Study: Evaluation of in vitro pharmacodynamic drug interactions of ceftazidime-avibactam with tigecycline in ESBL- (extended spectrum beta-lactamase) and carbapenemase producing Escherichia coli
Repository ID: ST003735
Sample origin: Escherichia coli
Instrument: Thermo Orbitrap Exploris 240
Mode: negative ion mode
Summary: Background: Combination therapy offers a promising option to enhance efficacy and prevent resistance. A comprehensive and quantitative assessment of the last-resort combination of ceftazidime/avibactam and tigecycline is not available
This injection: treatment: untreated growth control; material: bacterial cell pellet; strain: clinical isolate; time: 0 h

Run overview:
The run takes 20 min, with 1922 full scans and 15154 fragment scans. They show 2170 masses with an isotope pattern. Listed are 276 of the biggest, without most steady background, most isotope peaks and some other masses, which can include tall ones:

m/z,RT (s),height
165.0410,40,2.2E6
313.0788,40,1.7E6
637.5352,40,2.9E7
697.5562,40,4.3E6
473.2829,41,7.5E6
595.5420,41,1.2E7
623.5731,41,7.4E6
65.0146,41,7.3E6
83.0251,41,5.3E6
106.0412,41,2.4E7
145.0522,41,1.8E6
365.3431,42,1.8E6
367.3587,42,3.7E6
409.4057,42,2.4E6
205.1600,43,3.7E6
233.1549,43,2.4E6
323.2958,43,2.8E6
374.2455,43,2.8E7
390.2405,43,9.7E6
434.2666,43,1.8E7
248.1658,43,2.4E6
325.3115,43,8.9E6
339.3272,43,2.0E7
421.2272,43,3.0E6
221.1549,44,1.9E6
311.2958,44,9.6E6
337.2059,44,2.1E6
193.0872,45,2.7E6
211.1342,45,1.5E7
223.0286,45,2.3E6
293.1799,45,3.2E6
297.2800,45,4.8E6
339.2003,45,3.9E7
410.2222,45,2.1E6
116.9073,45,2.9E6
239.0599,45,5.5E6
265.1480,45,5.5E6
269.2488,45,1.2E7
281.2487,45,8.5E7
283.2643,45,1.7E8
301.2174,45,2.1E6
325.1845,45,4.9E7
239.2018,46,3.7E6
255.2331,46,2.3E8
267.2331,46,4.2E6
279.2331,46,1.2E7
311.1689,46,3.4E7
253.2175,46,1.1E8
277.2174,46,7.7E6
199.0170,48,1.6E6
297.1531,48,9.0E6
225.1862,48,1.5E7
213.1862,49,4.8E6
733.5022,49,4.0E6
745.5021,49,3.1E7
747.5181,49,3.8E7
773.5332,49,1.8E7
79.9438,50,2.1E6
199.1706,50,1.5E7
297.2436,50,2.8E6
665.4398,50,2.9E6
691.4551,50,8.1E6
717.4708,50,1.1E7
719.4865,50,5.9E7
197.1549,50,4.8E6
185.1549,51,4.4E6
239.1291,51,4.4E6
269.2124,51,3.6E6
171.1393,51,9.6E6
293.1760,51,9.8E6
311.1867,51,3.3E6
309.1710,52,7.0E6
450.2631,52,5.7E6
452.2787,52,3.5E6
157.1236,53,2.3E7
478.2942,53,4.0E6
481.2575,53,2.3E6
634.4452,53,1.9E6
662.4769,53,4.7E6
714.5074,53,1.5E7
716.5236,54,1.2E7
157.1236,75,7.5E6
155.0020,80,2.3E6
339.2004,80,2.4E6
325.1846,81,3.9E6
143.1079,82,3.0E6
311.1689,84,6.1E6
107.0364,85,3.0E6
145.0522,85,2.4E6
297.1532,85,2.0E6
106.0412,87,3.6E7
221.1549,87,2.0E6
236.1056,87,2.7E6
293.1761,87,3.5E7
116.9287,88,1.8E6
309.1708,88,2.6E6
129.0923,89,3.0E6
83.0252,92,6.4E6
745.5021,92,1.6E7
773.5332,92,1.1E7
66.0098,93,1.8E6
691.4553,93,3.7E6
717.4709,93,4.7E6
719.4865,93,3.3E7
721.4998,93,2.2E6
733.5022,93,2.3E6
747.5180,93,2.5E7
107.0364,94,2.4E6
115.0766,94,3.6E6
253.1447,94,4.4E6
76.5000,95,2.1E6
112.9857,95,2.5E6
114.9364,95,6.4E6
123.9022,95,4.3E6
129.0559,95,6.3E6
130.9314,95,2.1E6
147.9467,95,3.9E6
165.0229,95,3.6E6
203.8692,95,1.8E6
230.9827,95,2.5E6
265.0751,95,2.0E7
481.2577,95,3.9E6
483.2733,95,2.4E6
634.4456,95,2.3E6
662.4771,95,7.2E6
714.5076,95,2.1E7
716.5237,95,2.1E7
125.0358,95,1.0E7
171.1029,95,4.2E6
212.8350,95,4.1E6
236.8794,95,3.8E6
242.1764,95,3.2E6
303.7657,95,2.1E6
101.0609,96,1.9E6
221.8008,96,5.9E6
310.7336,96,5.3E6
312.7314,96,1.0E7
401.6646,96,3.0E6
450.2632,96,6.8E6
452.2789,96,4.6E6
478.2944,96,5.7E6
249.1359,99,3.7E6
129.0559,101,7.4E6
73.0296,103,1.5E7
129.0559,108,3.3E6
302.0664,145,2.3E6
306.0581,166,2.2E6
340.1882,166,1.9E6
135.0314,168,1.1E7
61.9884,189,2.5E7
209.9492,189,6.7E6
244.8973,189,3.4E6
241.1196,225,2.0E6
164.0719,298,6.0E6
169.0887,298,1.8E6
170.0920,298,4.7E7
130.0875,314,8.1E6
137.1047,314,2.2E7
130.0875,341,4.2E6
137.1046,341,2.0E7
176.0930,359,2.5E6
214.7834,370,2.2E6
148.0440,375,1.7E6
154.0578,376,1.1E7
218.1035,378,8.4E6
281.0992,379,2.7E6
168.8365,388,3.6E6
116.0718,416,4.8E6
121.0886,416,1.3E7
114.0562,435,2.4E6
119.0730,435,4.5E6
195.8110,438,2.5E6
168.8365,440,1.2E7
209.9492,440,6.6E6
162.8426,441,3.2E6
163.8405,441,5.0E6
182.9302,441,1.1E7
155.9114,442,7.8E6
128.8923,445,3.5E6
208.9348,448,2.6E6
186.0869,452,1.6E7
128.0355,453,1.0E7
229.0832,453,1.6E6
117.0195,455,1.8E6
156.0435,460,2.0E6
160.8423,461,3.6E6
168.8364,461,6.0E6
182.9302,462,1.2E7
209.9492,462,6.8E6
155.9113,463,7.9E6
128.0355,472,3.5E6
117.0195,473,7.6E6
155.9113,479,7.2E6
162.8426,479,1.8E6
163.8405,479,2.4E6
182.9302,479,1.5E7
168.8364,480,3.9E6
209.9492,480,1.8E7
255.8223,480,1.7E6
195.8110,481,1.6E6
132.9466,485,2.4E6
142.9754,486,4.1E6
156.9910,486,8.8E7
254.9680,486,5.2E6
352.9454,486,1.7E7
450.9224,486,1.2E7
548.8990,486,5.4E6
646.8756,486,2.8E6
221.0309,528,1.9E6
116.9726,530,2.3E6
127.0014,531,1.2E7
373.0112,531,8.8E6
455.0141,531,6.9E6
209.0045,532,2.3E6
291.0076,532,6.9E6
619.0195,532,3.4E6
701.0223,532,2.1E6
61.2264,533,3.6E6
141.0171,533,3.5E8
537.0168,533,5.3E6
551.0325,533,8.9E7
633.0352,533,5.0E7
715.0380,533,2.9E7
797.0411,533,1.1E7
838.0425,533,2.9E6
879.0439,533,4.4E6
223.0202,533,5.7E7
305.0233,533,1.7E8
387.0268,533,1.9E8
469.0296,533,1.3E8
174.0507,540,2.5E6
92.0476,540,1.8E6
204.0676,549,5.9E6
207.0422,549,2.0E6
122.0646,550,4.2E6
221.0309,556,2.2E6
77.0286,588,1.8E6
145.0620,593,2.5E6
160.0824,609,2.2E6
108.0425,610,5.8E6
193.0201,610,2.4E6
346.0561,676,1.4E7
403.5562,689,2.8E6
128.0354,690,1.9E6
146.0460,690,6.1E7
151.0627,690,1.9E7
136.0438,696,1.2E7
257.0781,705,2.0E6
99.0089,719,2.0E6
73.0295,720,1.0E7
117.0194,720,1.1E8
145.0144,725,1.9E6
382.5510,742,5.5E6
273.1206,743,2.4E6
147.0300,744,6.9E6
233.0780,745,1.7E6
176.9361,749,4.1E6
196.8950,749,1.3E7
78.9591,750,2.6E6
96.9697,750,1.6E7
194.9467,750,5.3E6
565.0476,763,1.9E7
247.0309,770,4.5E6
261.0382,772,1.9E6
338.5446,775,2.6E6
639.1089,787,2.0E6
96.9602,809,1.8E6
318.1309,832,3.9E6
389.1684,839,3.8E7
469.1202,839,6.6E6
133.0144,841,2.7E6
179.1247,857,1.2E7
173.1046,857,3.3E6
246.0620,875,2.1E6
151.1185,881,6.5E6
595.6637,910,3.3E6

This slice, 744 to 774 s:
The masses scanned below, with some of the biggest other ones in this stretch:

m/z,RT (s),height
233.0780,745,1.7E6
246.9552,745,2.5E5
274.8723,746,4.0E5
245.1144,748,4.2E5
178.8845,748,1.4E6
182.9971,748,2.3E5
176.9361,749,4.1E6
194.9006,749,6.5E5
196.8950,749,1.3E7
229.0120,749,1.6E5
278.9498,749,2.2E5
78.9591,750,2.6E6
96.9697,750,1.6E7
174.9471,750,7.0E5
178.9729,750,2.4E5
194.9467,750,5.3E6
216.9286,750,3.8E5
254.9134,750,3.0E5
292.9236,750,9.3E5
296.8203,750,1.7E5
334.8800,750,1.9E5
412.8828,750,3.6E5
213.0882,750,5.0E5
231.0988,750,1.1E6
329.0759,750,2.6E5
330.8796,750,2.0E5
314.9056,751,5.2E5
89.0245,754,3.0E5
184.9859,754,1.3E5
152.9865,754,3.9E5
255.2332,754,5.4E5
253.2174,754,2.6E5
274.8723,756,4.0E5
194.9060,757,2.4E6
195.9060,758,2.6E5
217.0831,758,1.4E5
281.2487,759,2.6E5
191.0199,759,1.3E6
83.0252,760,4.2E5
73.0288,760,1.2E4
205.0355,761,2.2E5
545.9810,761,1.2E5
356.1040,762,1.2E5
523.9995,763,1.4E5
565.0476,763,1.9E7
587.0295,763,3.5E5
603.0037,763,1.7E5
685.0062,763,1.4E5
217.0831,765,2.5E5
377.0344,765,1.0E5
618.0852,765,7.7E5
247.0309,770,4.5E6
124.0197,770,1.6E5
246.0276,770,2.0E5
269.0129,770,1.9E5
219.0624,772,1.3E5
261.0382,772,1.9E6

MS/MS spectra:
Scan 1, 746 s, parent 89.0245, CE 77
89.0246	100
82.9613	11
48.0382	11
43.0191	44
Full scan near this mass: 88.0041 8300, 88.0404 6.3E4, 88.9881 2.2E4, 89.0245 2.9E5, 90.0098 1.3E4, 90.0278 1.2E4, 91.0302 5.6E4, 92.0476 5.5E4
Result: Composition C3H5O3-; not identified further. Estimated probability 1.00.
Assigned peaks:
43.0191 = C2H3O- (loss of CH2O2)
89.0246 = C3H5O3- precursor

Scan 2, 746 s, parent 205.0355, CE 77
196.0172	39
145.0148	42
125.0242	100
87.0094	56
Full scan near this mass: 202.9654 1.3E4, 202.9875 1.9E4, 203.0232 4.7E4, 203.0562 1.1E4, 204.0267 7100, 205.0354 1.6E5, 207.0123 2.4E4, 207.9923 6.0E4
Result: Composition C7H9O7-; not identified further. Estimated probability 0.98.
Assigned peaks:
87.0094 = C3H3O3-
125.0242 = C6H5O3- (loss of CH4O4)
145.0148 = C5H5O5- (loss of C2H4O2)

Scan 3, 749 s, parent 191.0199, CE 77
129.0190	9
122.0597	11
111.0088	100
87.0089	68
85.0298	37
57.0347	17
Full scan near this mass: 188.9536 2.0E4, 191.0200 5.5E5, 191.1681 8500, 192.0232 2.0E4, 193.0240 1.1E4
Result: Putatively Citric acid (C6H8O7, [M-H]-): O=C(O)CC(O)(CC(=O)O)C(=O)O. (Carboxylic acids and derivatives).
Assigned peaks:
57.0347 = C3H5O-
85.0298 = C4H5O2-
87.0089 = C3H3O3-
111.0088 = C5H3O3- (loss of CH4O4)
129.0190 = C5H5O4- (loss of CH2O3)

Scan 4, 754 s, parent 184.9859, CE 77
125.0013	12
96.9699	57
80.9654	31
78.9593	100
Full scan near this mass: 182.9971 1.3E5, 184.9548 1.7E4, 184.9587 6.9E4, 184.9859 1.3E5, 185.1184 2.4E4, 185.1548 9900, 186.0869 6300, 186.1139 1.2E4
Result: Tentatively 3-phosphoglyceric acid, O=C(O)C(O)COP(=O)(O)O or a related isomer (C3H7O7P, [M-H]-). Estimated probability 0.52. The spectrum may be mixed.
Assigned peaks:
78.9593 = O3P-
96.9699 = H2O4P- (loss of C3H4O3)
Possible structures for C3H7O7P [M-H]- (probability):
0.41 3-phosphoglyceric acid, O=C(O)C(O)COP(=O)(O)O
0.14 2-phosphoglyceric acid, O=C(O)C(CO)OP(=O)(O)O
0.45 other

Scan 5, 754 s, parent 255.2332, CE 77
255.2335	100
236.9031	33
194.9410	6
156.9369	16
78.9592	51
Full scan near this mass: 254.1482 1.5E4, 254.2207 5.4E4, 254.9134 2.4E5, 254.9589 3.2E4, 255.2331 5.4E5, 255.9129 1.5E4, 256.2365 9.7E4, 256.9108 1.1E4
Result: Best ion formula, uncertain: C16H31O2-. Some main peaks are unassigned, so the spectrum may be mixed.

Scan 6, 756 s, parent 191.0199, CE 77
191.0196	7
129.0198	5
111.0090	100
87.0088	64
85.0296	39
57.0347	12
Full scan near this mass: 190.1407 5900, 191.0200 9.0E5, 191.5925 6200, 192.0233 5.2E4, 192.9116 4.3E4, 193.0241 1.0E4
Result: Citric acid, C6H8O7, [M-H]-, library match (level 2). SMILES O=C(O)CC(O)(CC(=O)O)C(=O)O.
Assigned peaks:
57.0347 = C3H5O-
85.0296 = C4H5O2-
87.0088 = C3H3O3-
111.0090 = C5H3O3- (loss of CH4O4)
129.0198 = C5H5O4- (loss of CH2O3)
191.0196 = C6H7O7- precursor

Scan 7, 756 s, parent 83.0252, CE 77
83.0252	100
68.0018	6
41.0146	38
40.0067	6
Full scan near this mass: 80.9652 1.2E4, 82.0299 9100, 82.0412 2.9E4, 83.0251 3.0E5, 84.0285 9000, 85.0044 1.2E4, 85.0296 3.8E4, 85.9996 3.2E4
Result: C3H3N2O-; most likely C3H4N2O as [M-H]-. No structure assigned. Estimated probability 0.99.
Assigned peaks:
68.0018 = C2N2O-•
83.0252 = C3H3N2O- precursor
Possible structures for C3H4N2O [M-H]- (probability):
0.43 N-cyanoacetamide, CC(=O)NC#N
0.57 other

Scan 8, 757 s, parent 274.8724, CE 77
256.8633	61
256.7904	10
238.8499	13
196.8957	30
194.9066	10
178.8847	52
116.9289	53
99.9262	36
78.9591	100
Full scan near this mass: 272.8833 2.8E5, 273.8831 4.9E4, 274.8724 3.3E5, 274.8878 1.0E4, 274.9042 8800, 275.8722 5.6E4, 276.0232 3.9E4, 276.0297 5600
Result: Reads as inorganic or metal-containing ion. Estimated probability 0.80.

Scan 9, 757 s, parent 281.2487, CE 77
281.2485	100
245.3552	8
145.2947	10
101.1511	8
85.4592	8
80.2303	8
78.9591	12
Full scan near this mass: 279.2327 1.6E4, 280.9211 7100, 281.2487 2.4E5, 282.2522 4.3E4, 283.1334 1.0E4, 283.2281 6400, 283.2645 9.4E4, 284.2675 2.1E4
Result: Composition C18H33O2-; not identified further. A better scan would help confirm this.

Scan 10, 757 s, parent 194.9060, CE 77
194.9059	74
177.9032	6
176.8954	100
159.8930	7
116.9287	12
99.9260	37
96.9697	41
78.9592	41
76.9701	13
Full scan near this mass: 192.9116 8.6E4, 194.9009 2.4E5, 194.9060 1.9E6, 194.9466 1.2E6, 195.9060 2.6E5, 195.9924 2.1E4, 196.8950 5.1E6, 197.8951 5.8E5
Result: Reads as inorganic or metal-containing ion. Estimated probability 0.80.

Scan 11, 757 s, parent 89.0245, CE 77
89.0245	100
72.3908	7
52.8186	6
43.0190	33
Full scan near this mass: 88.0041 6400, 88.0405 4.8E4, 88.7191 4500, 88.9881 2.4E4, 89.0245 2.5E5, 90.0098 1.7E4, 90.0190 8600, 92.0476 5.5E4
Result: Composition C3H5O3-; not identified further. A better scan would help confirm this. Estimated probability 0.98.
Assigned peaks:
43.0190 = C2H3O- (loss of CH2O2)
89.0245 = C3H5O3- precursor

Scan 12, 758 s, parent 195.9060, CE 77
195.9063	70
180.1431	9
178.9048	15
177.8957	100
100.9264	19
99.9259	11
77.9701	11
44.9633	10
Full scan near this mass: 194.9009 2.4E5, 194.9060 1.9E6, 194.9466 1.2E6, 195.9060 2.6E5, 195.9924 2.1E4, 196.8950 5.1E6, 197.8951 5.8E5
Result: Reads as inorganic or metal-containing ion. Estimated probability 0.80.

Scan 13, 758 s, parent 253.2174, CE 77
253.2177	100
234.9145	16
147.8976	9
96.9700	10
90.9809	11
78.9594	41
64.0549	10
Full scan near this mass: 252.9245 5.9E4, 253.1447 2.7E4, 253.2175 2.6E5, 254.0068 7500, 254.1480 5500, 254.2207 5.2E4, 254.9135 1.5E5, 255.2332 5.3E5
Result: Best ion formula, uncertain: C16H29O2-.

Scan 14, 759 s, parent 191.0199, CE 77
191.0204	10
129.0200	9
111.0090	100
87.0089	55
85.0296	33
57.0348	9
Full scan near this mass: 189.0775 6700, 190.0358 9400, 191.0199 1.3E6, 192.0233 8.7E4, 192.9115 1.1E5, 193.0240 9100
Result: C6H8O7, seen as [M-H]-. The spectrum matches Citric acid, O=C(O)CC(O)(CC(=O)O)C(=O)O (MSI level 2). (Organic acids and derivatives / Carboxylic acids and derivatives).
Assigned peaks:
57.0348 = C3H5O-
85.0296 = C4H5O2-
87.0089 = C3H3O3-
111.0090 = C5H3O3- (loss of CH4O4)
129.0200 = C5H5O4- (loss of CH2O3)
191.0204 = C6H7O7- precursor

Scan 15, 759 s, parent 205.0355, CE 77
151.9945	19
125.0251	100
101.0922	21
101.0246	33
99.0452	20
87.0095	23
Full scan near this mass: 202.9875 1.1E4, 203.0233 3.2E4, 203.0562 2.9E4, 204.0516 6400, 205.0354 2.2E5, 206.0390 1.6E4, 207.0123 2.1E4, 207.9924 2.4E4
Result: C7H9O7-; most likely C7H10O7 as [M-H]-. No structure assigned. Estimated probability 0.97. Class: Carboxylic acids and derivatives.
Assigned peaks:
87.0095 = C3H3O3-
99.0452 = C5H7O2-
101.0246 = C4H5O3-
125.0251 = C6H5O3- (loss of CH4O4)
Possible structures for C7H10O7 [M-H]- (probability):
0.17 Homocitric acid, O=C(O)CCC(O)(CC(=O)O)C(=O)O
0.16 2-methylcitrate, CC(C(=O)O)C(O)(CC(=O)O)C(=O)O
0.11 3-(carboxymethyl)-3-hydroxypentanedioic acid, O=C(O)CC(O)(CC(=O)O)CC(=O)O
0.05 2-methylisocitrate, CC(O)(C(=O)O)C(CC(=O)O)C(=O)O
0.51 other

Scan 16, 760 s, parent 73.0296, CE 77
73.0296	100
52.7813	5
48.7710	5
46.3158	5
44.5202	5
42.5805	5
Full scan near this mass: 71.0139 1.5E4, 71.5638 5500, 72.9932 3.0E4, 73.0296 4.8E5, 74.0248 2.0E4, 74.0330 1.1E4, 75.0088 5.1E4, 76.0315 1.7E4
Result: Composition C3H5O2-; not identified further. A better scan would help confirm this.

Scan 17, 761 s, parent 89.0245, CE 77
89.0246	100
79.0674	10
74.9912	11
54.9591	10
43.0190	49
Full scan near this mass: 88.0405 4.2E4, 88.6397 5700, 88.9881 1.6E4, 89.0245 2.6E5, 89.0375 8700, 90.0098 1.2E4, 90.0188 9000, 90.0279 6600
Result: Composition C3H5O3-; not identified further. Estimated probability 1.00.
Assigned peaks:
43.0190 = C2H3O- (loss of CH2O2)
89.0246 = C3H5O3- precursor

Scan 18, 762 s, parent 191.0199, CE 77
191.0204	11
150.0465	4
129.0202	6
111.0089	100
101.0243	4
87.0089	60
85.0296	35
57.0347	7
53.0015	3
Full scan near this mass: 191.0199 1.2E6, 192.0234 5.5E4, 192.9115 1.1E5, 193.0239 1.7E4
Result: C6H8O7, seen as [M-H]-. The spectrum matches Citric acid, O=C(O)CC(O)(CC(=O)O)C(=O)O (MSI level 2). Belongs to Organic acids and derivatives > Carboxylic acids and derivatives.
Assigned peaks:
57.0347 = C3H5O-
85.0296 = C4H5O2-
87.0089 = C3H3O3-
111.0089 = C5H3O3- (loss of CH4O4)
129.0202 = C5H5O4- (loss of CH2O3)
191.0204 = C6H7O7- precursor

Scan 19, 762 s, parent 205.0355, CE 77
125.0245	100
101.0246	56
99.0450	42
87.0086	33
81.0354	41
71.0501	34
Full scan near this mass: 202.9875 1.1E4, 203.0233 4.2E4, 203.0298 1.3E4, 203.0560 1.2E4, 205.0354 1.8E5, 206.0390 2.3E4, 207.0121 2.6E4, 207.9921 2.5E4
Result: 2-methylcitrate, C7H10O7, [M-H]-, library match (level 2). SMILES CC(C(=O)O)C(O)(CC(=O)O)C(=O)O.
Assigned peaks:
71.0501 = C4H7O-
81.0354 = C5H5O-
87.0086 = C3H3O3-
99.0450 = C5H7O2-
101.0246 = C4H5O3-
125.0245 = C6H5O3- (loss of CH4O4)

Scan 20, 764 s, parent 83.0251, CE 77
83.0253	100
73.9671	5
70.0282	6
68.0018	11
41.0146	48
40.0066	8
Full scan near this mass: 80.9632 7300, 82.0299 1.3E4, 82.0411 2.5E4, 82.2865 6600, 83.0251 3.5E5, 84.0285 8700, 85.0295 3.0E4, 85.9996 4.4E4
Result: C3H3N2O-; most likely C3H4N2O as [M-H]-. No structure assigned. Estimated probability 0.98.
Assigned peaks:
68.0018 = C2N2O-•
83.0253 = C3H3N2O- precursor
Possible structures for C3H4N2O [M-H]- (probability):
0.43 N-cyanoacetamide, CC(=O)NC#N
0.57 other

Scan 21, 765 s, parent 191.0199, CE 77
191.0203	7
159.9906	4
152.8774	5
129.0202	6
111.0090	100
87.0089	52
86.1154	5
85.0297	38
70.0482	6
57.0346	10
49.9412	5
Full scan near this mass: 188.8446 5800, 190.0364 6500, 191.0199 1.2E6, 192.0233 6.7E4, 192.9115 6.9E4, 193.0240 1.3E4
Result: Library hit: Citric acid; C6H8O7; [M-H]-; O=C(O)CC(O)(CC(=O)O)C(=O)O. (Carboxylic acids and derivatives).
Assigned peaks:
57.0346 = C3H5O-
85.0297 = C4H5O2-
87.0089 = C3H3O3-
111.0090 = C5H3O3- (loss of CH4O4)
129.0202 = C5H5O4- (loss of CH2O3)
191.0203 = C6H7O7- precursor

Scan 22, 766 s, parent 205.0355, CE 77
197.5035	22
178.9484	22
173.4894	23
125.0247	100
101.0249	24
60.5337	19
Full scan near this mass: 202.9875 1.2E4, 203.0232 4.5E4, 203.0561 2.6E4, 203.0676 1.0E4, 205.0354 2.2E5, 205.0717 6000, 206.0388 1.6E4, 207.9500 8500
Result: C7H9O7-; most likely C7H10O7 as [M-H]-. No structure assigned. Estimated probability 0.79.
Assigned peaks:
101.0249 = C4H5O3-
125.0247 = C6H5O3- (loss of CH4O4)
Possible structures for C7H10O7 [M-H]- (probability):
0.37 Homocitric acid, O=C(O)CCC(O)(CC(=O)O)C(=O)O
0.15 2-methylcitrate, CC(C(=O)O)C(O)(CC(=O)O)C(=O)O
0.14 3-(carboxymethyl)-3-hydroxypentanedioic acid, O=C(O)CC(O)(CC(=O)O)CC(=O)O
0.34 other

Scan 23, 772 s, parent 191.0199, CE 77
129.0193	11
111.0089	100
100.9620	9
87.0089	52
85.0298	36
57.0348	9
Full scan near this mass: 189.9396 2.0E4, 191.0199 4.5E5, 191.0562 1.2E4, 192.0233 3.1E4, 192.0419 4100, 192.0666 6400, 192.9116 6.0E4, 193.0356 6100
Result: [M-H]- of Citric acid (C6H8O7); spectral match. O=C(O)CC(O)(CC(=O)O)C(=O)O.
Assigned peaks:
57.0348 = C3H5O-
85.0298 = C4H5O2-
87.0089 = C3H3O3-
111.0089 = C5H3O3- (loss of CH4O4)
129.0193 = C5H5O4- (loss of CH2O3)

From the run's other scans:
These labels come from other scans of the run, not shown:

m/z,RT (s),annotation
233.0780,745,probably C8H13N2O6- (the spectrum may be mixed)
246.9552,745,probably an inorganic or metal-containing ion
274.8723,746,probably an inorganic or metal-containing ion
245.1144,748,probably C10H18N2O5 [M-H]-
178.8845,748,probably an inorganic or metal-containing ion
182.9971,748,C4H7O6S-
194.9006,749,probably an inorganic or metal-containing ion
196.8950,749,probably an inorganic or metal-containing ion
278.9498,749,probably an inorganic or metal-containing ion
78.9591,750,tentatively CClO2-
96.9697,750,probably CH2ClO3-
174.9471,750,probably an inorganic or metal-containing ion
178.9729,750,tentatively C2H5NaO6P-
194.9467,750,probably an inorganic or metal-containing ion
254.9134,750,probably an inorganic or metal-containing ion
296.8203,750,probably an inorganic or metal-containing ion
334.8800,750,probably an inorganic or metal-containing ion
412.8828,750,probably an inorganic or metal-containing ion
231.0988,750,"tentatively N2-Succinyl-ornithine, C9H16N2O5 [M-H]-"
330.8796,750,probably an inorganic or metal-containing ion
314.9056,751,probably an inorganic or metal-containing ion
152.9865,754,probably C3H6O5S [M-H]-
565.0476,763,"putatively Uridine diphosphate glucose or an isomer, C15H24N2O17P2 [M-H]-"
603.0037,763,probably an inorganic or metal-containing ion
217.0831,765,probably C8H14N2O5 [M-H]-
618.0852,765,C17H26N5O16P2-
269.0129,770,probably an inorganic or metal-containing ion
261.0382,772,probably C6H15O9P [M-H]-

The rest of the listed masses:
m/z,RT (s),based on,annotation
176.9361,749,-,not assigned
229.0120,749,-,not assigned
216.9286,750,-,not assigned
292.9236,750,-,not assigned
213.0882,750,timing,probably [M-H-H2O]- of the molecule that gives 231.0988 (tentatively N2-Succinyl-ornithine)
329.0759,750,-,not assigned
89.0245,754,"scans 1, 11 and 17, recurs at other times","C3H5O3- (perhaps background, or a peak's tail)"
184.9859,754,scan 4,"tentatively 3-phosphoglyceric acid or an isomer, C3H7O7P [M-H]- (the spectrum may be mixed)"
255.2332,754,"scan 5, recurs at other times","tentatively C16H31O2- (the spectrum may be mixed) (perhaps background, or a peak's tail)"
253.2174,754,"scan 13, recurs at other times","tentatively C16H29O2- (perhaps background, or a peak's tail)"
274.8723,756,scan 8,probably an inorganic or metal-containing ion
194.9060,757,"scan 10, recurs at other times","probably an inorganic or metal-containing ion (perhaps background, or a peak's tail)"
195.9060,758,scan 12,probably an inorganic or metal-containing ion
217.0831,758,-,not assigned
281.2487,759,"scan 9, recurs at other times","probably C18H33O2- (perhaps background, or a peak's tail)"
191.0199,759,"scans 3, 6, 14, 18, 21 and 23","putatively Citric acid, C6H8O7 [M-H]-"
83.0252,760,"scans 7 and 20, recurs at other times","probably C3H4N2O [M-H]- (perhaps background, or a peak's tail)"
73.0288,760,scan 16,probably C3H5O2-
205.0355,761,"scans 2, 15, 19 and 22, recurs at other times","putatively 2-methylcitrate, C7H10O7 [M-H]- (perhaps background, or a peak's tail)"
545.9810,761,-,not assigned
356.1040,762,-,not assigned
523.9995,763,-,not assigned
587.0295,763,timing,probably [M+Na-2H]- of the molecule that gives 565.0476 (putatively Uridine diphosphate glucose or an isomer)
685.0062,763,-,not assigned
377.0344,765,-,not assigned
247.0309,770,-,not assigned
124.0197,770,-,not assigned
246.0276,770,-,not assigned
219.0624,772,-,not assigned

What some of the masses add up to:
- At 750 s, 2 masses probably come from one molecule, tentatively N2-Succinyl-ornithine (C9H16N2O5): 231.0988 [M-H]- and 213.0882 [M-H-H2O]-.
- At 763 s, 2 masses probably come from one molecule, putatively Uridine diphosphate glucose or an isomer (C15H24N2O17P2): 565.0476 [M-H]- and 587.0295 [M+Na-2H]-.